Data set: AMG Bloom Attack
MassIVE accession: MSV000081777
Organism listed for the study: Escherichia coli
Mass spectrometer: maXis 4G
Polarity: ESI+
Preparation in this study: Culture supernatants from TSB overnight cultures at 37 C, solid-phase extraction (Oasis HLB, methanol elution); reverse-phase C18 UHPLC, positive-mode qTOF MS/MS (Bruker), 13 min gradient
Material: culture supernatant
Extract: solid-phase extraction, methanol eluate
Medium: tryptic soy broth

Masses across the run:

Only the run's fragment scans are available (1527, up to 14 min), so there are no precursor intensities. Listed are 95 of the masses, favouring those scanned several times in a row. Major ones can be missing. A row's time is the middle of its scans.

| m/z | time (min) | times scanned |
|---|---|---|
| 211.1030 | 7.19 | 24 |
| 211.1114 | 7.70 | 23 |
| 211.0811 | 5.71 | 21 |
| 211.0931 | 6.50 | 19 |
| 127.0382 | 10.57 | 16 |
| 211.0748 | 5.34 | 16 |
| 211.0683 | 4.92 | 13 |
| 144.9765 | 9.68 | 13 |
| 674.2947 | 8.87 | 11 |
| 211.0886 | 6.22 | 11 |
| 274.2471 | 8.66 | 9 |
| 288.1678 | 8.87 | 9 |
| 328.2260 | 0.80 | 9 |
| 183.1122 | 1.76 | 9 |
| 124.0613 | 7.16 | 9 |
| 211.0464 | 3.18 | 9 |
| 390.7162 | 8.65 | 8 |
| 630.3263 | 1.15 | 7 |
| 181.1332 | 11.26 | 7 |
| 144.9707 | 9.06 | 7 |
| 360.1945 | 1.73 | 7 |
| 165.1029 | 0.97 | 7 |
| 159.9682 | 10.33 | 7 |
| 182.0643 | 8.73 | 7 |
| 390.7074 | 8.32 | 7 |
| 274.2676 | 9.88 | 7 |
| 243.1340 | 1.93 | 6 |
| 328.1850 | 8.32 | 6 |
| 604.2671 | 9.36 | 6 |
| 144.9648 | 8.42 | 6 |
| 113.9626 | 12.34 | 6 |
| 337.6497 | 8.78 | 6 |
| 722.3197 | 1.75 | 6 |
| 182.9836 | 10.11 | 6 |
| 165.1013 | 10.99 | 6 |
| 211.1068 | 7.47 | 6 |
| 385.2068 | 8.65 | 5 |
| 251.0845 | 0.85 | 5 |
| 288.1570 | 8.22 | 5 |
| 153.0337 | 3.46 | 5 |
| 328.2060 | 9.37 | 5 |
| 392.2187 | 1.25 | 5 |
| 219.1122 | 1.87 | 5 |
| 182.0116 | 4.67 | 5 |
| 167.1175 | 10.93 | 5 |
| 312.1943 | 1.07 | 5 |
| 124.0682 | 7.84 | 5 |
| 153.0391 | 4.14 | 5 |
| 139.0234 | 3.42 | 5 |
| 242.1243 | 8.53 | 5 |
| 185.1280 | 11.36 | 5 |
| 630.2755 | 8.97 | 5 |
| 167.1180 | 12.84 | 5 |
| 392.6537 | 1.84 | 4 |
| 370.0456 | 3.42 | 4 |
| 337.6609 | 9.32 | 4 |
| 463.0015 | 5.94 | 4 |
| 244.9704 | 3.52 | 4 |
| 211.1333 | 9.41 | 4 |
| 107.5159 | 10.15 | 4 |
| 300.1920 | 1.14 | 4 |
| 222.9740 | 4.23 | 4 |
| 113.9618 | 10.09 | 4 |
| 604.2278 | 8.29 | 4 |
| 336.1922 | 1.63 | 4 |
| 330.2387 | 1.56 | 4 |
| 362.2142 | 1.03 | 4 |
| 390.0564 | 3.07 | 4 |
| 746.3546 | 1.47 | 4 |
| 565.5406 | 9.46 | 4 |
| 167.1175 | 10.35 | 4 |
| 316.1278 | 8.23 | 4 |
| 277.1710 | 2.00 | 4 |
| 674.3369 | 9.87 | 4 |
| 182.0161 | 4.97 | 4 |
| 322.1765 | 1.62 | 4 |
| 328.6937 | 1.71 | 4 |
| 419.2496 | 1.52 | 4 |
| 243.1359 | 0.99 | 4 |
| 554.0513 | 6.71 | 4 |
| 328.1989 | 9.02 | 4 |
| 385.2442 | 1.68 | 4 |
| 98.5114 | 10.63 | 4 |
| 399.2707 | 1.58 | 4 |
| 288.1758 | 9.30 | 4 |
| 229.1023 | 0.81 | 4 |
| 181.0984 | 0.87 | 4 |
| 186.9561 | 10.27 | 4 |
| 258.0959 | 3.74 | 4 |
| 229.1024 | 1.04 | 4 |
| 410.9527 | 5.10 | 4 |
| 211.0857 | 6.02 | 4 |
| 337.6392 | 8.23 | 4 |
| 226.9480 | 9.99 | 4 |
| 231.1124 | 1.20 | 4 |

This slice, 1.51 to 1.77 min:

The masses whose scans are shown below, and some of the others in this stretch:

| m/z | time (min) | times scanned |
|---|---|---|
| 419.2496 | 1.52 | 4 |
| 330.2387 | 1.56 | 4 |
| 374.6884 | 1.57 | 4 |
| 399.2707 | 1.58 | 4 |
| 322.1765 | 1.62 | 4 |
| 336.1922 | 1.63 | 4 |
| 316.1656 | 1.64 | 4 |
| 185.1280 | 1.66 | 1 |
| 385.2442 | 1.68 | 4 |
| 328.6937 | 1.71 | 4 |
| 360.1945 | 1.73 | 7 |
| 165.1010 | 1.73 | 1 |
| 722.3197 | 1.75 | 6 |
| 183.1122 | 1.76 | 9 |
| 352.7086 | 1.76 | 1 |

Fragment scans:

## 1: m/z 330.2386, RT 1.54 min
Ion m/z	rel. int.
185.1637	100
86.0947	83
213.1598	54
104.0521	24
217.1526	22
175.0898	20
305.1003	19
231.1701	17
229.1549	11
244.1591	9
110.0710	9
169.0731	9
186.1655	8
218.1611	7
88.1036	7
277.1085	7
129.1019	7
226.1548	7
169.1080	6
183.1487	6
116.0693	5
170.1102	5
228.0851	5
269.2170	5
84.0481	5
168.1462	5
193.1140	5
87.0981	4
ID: Ion formula probably C16H32N3O4+.
Assigned peaks:
- 231.1701 = C11H23N2O3+ (loss of C5H9NO)
- 229.1549 = C11H21N2O3+
- 226.1548 = C11H20N3O2+
- 217.1526 = C10H21N2O3+
- 213.1598 = C11H21N2O2+
- 185.1637 = C10H21N2O+
- 183.1487 = C10H19N2O+
- 129.1019 = C6H13N2O+
- 116.0693 = C5H10NO2+
- 110.0710 = C5H8N3+
- 86.0947 = C5H12N+
Structure candidates for C16H31N3O4 [M+H]+, most likely first:
- Leu-Val-Val, CC(C)CC(N)C(=O)NC(C(=O)NC(C(=O)O)C(C)C)C(C)C: 0.20
- Ile-Val-Val, CCC(C)C(N)C(=O)NC(C(=O)NC(C(=O)O)C(C)C)C(C)C: 0.11
- Val-Ile-Val, CCC(C)C(NC(=O)C(N)C(C)C)C(=O)NC(C(=O)O)C(C)C: 0.08
- Val-Leu-Val, CC(C)CC(NC(=O)C(N)C(C)C)C(=O)NC(C(=O)O)C(C)C: 0.05
- none of these: 0.56

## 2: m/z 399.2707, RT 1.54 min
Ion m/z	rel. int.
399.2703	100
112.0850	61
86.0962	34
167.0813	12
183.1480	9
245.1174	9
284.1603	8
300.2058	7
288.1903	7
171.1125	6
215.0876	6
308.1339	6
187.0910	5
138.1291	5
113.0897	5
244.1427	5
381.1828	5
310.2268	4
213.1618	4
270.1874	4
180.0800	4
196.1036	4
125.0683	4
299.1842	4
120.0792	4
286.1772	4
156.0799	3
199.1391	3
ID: Fragments with one fitting formula: 86.0962 C5H12N+. Often a marker: 86.0962 (leucine or isoleucine immonium); isomers are possible. No confident formula. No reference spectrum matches.

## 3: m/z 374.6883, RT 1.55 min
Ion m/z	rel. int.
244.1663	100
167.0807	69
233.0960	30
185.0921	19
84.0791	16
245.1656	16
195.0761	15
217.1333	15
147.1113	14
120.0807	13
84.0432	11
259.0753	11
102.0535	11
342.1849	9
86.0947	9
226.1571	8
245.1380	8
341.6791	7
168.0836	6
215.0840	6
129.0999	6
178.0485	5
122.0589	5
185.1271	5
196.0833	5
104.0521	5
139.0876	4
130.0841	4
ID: Fragments with one fitting formula: 147.1113 C6H15N2O2+, 120.0807 C8H10N+, 102.0535 C4H8NO2+, 86.0947 C5H12N+, 84.0791 C5H10N+. Often a marker: 84.0791 (lysine or pipecolate immonium); isomers are possible. No confident formula. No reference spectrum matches.

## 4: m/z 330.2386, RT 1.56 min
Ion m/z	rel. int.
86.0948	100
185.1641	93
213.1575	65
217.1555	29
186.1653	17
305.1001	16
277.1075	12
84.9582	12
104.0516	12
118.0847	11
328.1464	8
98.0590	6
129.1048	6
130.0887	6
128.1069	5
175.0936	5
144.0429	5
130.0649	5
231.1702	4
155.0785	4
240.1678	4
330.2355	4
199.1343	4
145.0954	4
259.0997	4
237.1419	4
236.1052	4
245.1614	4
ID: [M+H]+ of C16H31N3O4; a weak lead is Ile-Val-Val, CCC(C)C(N)C(=O)NC(C(=O)NC(C(=O)O)C(C)C)C(C)C or something close to it. Likely class: Polypeptides.
Assigned peaks:
- 330.2355 = C16H32N3O4+ (precursor)
- 240.1678 = C12H22N3O2+ (loss of C4H10O2)
- 231.1702 = C11H23N2O3+ (loss of C5H9NO)
- 217.1555 = C10H21N2O3+
- 213.1575 = C11H21N2O2+
- 185.1641 = C10H21N2O+
- 144.0429 = C9H6NO+
- 130.0649 = C9H8N+
- 128.1069 = C7H14NO+
- 118.0847 = C5H12NO2+
- 98.0590 = C5H8NO+
- 86.0948 = C5H12N+
Structure candidates for C16H31N3O4 [M+H]+, most likely first:
- Ile-Val-Val, CCC(C)C(N)C(=O)NC(C(=O)NC(C(=O)O)C(C)C)C(C)C: 0.21
- Leu-Val-Val, CC(C)CC(N)C(=O)NC(C(=O)NC(C(=O)O)C(C)C)C(C)C: 0.19
- Val-Leu-Val, CC(C)CC(NC(=O)C(N)C(C)C)C(=O)NC(C(=O)O)C(C)C: 0.03
- none of these: 0.57

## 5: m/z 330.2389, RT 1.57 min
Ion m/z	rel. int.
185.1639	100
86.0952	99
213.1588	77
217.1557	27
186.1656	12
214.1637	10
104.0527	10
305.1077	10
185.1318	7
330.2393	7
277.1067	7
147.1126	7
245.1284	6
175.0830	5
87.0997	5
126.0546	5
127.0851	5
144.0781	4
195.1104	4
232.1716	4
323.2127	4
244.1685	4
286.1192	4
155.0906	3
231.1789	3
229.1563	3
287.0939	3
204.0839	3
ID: [M+H]+ of C16H31N3O4; a weak lead is Ile-Val-Val, CCC(C)C(N)C(=O)NC(C(=O)NC(C(=O)O)C(C)C)C(C)C or something close to it.
Assigned peaks:
- 330.2393 = C16H32N3O4+ (precursor)
- 217.1557 = C10H21N2O3+
- 213.1588 = C11H21N2O2+
- 185.1639 = C10H21N2O+
- 185.1318 = C14H17+
- 147.1126 = C6H15N2O2+
- 127.0851 = C6H11N2O+
- 126.0546 = C6H8NO2+
- 86.0952 = C5H12N+
Structure candidates for C16H31N3O4 [M+H]+, most likely first:
- Ile-Val-Val, CCC(C)C(N)C(=O)NC(C(=O)NC(C(=O)O)C(C)C)C(C)C: 0.21
- Leu-Val-Val, CC(C)CC(N)C(=O)NC(C(=O)NC(C(=O)O)C(C)C)C(C)C: 0.19
- Val-Leu-Val, CC(C)CC(NC(=O)C(N)C(C)C)C(=O)NC(C(=O)O)C(C)C: 0.03
- none of these: 0.57

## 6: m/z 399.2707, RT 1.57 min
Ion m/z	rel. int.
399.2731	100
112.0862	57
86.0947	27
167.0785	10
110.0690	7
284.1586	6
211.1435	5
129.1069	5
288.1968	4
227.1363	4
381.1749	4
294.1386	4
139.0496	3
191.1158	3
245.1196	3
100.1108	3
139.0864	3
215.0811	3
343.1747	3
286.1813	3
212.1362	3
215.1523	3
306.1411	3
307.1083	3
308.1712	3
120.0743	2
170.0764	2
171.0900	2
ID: Fragments with one fitting formula: 100.1108 C6H14N+, 86.0947 C5H12N+. Often a marker: 86.0947 (leucine or isoleucine immonium); isomers are possible. No confident formula. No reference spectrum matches.

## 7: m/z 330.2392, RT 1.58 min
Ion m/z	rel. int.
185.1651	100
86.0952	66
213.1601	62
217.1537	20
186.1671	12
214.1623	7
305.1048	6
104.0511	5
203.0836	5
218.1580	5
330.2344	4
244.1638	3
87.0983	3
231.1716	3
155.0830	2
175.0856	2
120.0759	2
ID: [M+H]+ of C16H31N3O4; a weak lead is Ile-Val-Val, CCC(C)C(N)C(=O)NC(C(=O)NC(C(=O)O)C(C)C)C(C)C or something close to it.
Assigned peaks:
- 330.2344 = C16H32N3O4+ (precursor)
- 217.1537 = C10H21N2O3+
- 213.1601 = C11H21N2O2+
- 185.1651 = C10H21N2O+
- 86.0952 = C5H12N+
Structure candidates for C16H31N3O4 [M+H]+, most likely first:
- Ile-Val-Val, CCC(C)C(N)C(=O)NC(C(=O)NC(C(=O)O)C(C)C)C(C)C: 0.22
- Leu-Val-Val, CC(C)CC(N)C(=O)NC(C(=O)NC(C(=O)O)C(C)C)C(C)C: 0.19
- Val-Leu-Val, CC(C)CC(NC(=O)C(N)C(C)C)C(=O)NC(C(=O)O)C(C)C: 0.03
- none of these: 0.56

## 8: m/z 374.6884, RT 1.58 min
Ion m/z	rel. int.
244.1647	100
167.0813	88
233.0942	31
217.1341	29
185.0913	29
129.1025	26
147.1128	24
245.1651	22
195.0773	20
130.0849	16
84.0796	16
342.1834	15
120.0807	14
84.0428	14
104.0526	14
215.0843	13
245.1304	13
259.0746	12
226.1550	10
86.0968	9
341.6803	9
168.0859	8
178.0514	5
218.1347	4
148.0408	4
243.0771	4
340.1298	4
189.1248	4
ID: Fragments with one fitting formula: 120.0807 C8H10N+, 86.0968 C5H12N+, 84.0796 C5H10N+. Often a marker: 84.0796 (lysine or pipecolate immonium); isomers are possible. No confident formula. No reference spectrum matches.

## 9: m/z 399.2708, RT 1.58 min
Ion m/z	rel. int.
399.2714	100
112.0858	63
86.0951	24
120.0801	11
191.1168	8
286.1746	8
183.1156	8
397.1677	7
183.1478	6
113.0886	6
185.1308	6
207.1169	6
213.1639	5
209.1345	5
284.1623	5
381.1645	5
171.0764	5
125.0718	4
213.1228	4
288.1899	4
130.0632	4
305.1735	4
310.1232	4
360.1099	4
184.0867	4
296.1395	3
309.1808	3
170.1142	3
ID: Fragments with one fitting formula: 125.0718 C6H9N2O+, 86.0951 C5H12N+. Often a marker: 86.0951 (leucine or isoleucine immonium); isomers are possible. No confident formula. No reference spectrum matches.

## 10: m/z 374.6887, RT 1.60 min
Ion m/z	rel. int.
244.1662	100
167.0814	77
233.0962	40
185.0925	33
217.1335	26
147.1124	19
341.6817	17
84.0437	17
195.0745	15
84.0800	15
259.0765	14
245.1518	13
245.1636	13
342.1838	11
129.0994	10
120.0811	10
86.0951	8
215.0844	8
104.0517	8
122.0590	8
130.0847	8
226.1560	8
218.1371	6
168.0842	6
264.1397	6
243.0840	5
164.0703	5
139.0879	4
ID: Fragments with one fitting formula: 120.0811 C8H10N+, 86.0951 C5H12N+, 84.0800 C5H10N+. No confident formula. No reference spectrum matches.

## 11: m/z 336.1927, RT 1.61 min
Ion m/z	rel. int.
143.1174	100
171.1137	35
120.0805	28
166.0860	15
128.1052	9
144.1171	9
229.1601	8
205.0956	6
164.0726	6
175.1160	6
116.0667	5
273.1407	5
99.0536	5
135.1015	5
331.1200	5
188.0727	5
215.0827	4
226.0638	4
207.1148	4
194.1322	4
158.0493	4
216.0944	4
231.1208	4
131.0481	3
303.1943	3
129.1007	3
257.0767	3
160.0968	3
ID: Ion formula probably C17H26N3O4+.
Assigned peaks:
- 229.1601 = C16H21O+
- 207.1148 = C16H15+
- 205.0956 = C11H13N2O2+
- 171.1137 = C8H15N2O2+
- 166.0860 = C9H12NO2+
- 143.1174 = C7H15N2O+
- 135.1015 = C6H15O3+
- 128.1052 = C7H14NO+
- 120.0805 = C8H10N+
- 99.0536 = C4H7N2O+
Structure candidates for C17H25N3O4 [M+H]+, most likely first:
- Gly-Leu-Phe, CC(C)CC(NC(=O)CN)C(=O)NC(Cc1ccccc1)C(=O)O: 0.20
- Val-Ala-Phe, CC(NC(=O)C(N)C(C)C)C(=O)NC(Cc1ccccc1)C(=O)O: 0.08
- Gly-Ile-Phe, CCC(C)C(NC(=O)CN)C(=O)NC(Cc1ccccc1)C(=O)O: 0.03
- Ala-Val-Phe, CC(N)C(=O)NC(C(=O)NC(Cc1ccccc1)C(=O)O)C(C)C: 0.03
- none of these: 0.66

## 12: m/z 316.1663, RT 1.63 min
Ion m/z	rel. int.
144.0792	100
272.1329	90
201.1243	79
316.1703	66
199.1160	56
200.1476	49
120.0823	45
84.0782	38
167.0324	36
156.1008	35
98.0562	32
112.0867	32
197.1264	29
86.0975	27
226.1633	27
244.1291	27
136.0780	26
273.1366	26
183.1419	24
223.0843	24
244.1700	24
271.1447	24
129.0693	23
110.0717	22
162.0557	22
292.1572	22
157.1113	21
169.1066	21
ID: Precursor loses CH3NO to 271.1447. Fragments with one fitting formula: 86.0975 C5H12N+. Often a marker: 86.0975 (leucine or isoleucine immonium); isomers are possible. No confident formula. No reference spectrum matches.

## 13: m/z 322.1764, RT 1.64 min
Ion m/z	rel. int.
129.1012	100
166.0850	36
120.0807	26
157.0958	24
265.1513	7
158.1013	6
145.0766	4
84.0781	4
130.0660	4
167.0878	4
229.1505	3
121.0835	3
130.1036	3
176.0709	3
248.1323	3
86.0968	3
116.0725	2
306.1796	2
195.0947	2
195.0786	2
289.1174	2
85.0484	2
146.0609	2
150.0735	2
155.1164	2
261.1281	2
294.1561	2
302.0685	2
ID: Ion C16H24N3O4+, likely [M+H]+ of C16H23N3O4; structure open.
Assigned peaks:
- 265.1513 = C14H21N2O3+ (loss of C2H3NO)
- 166.0850 = C9H12NO2+
- 157.0958 = C7H13N2O2+
- 145.0766 = C9H9N2+
- 129.1012 = C6H13N2O+
- 120.0807 = C8H10N+

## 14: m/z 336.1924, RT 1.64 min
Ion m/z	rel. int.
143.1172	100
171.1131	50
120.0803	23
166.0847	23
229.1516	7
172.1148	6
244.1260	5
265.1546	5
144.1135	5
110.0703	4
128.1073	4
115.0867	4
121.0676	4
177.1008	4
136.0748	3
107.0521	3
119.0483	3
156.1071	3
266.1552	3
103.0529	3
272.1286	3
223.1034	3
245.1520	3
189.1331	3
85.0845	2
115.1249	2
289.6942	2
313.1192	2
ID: Ion formula probably C17H26N3O4+.
Assigned peaks:
- 265.1546 = C14H21N2O3+ (loss of C3H5NO)
- 171.1131 = C8H15N2O2+
- 166.0847 = C9H12NO2+
- 144.1135 = C6H14N3O+
- 143.1172 = C7H15N2O+
- 128.1073 = C7H14NO+
- 120.0803 = C8H10N+
- 110.0703 = C5H8N3+
Structure candidates for C17H25N3O4 [M+H]+, most likely first:
- Gly-Leu-Phe, CC(C)CC(NC(=O)CN)C(=O)NC(Cc1ccccc1)C(=O)O: 0.20
- Gly-Ile-Phe, CCC(C)C(NC(=O)CN)C(=O)NC(Cc1ccccc1)C(=O)O: 0.05
- Ala-Val-Phe, CC(N)C(=O)NC(C(=O)NC(Cc1ccccc1)C(=O)O)C(C)C: 0.05
- CC(=O)NCCCCC(N)C(=O)NC(Cc1ccccc1)C(=O)O (in silico): 0.04
- none of these: 0.66

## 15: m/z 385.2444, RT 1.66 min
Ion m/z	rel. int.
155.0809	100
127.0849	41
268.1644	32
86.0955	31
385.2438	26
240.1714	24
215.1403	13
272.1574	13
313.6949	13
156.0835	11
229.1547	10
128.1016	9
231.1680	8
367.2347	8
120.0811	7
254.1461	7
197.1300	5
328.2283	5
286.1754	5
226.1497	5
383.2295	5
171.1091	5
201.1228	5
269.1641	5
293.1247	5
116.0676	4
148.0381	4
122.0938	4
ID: Ion C18H33N4O5+, likely [M+H]+ of C18H32N4O5; structure open.
Assigned peaks:
- 385.2438 = C18H33N4O5+ (precursor)
- 367.2347 = C18H31N4O4+ (loss of H2O)
- 286.1754 = C13H24N3O4+ (loss of C5H9NO)
- 272.1574 = C12H22N3O4+
- 269.1641 = C17H21N2O+
- 268.1644 = C13H22N3O3+
- 240.1714 = C12H22N3O2+
- 231.1680 = C11H23N2O3+
- 229.1547 = C11H21N2O3+
- 201.1228 = C9H17N2O3+
- 155.0809 = C7H11N2O2+
- 148.0381 = C8H6NO2+
- 127.0849 = C6H11N2O+
- 120.0811 = C8H10N+
- 86.0955 = C5H12N+

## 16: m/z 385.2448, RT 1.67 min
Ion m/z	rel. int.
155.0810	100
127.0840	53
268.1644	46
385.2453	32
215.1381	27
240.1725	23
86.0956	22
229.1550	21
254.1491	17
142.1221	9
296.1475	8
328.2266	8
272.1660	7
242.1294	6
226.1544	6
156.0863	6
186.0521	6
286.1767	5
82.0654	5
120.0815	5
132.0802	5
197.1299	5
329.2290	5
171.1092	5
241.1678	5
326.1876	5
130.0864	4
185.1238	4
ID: Ion C18H33N4O5+, likely [M+H]+ of C18H32N4O5; structure open.
Assigned peaks:
- 385.2453 = C18H33N4O5+ (precursor)
- 296.1475 = C15H22NO5+ (loss of C3H11N3)
- 286.1767 = C13H24N3O4+ (loss of C5H9NO)
- 272.1660 = C17H22NO2+
- 268.1644 = C13H22N3O3+
- 254.1491 = C12H20N3O3+
- 229.1550 = C11H21N2O3+
- 226.1544 = C11H20N3O2+
- 215.1381 = C10H19N2O3+
- 155.0810 = C7H11N2O2+
- 142.1221 = C8H16NO+
- 132.0802 = C9H10N+
- 130.0864 = C6H12NO2+
- 120.0815 = C8H10N+
- 86.0956 = C5H12N+
- 82.0654 = C5H8N+

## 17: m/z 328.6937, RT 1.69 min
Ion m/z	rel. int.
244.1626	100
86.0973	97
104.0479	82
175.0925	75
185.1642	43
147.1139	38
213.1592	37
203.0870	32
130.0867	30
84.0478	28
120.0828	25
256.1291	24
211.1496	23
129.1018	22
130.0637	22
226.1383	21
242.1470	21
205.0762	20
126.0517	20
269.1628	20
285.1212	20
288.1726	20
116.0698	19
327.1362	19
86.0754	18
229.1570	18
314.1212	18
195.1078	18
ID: Fragments with one fitting formula: 116.0698 C5H10NO2+, 86.0973 C5H12N+. Often a marker: 86.0973 (leucine or isoleucine immonium); isomers are possible. No confident formula. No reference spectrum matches.

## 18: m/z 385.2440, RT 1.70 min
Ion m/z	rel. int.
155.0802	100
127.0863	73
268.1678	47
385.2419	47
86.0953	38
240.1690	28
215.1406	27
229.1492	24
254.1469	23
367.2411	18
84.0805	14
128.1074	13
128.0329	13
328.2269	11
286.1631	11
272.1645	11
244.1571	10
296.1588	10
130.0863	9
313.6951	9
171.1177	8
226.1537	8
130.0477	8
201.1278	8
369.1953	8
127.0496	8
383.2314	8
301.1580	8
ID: Ion formula probably C18H33N4O5+.
Assigned peaks:
- 385.2419 = C18H33N4O5+ (precursor)
- 296.1588 = C14H22N3O4+ (loss of C4H11NO)
- 286.1631 = C14H24NO5+ (loss of C4H9N3)
- 272.1645 = C17H22NO2+
- 254.1469 = C12H20N3O3+
- 240.1690 = C12H22N3O2+
- 226.1537 = C11H20N3O2+
- 201.1278 = C14H17O+
- 171.1177 = C13H15+
- 155.0802 = C7H11N2O2+
- 130.0863 = C6H12NO2+
- 128.1074 = C7H14NO+
- 128.0329 = C5H6NO3+
- 127.0863 = C6H11N2O+
- 127.0496 = C5H7N2O2+
- 86.0953 = C5H12N+
- 84.0805 = C5H10N+

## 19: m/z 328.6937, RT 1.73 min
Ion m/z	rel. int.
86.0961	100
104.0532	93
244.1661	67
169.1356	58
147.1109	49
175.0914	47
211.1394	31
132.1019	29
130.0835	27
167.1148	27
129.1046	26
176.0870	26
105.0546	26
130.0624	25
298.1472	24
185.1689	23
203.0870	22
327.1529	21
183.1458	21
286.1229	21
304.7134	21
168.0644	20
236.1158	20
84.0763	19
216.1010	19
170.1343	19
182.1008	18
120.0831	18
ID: Fragments with one fitting formula: 86.0961 C5H12N+. Often a marker: 86.0961 (leucine or isoleucine immonium); isomers are possible. No confident formula. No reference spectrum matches.

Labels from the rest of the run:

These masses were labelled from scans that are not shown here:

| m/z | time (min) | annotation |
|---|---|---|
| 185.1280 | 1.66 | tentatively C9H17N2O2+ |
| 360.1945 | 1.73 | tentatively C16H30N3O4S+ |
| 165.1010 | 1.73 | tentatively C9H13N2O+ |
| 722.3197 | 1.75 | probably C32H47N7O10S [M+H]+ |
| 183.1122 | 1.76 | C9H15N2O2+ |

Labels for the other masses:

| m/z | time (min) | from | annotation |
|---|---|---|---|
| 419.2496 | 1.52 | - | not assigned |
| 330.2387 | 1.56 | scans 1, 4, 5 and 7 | tentatively Ile-Val-Val or an isomer, C16H31N3O4 [M+H]+ |
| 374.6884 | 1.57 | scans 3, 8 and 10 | not assigned |
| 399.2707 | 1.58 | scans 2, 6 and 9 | not assigned |
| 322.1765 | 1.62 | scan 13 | probably C16H23N3O4 [M+H]+ |
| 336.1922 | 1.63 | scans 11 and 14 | tentatively C17H26N3O4+ |
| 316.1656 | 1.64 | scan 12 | not assigned |
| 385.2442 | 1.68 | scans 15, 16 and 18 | probably C18H32N4O5 [M+H]+ |
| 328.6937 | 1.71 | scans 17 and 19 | not assigned |
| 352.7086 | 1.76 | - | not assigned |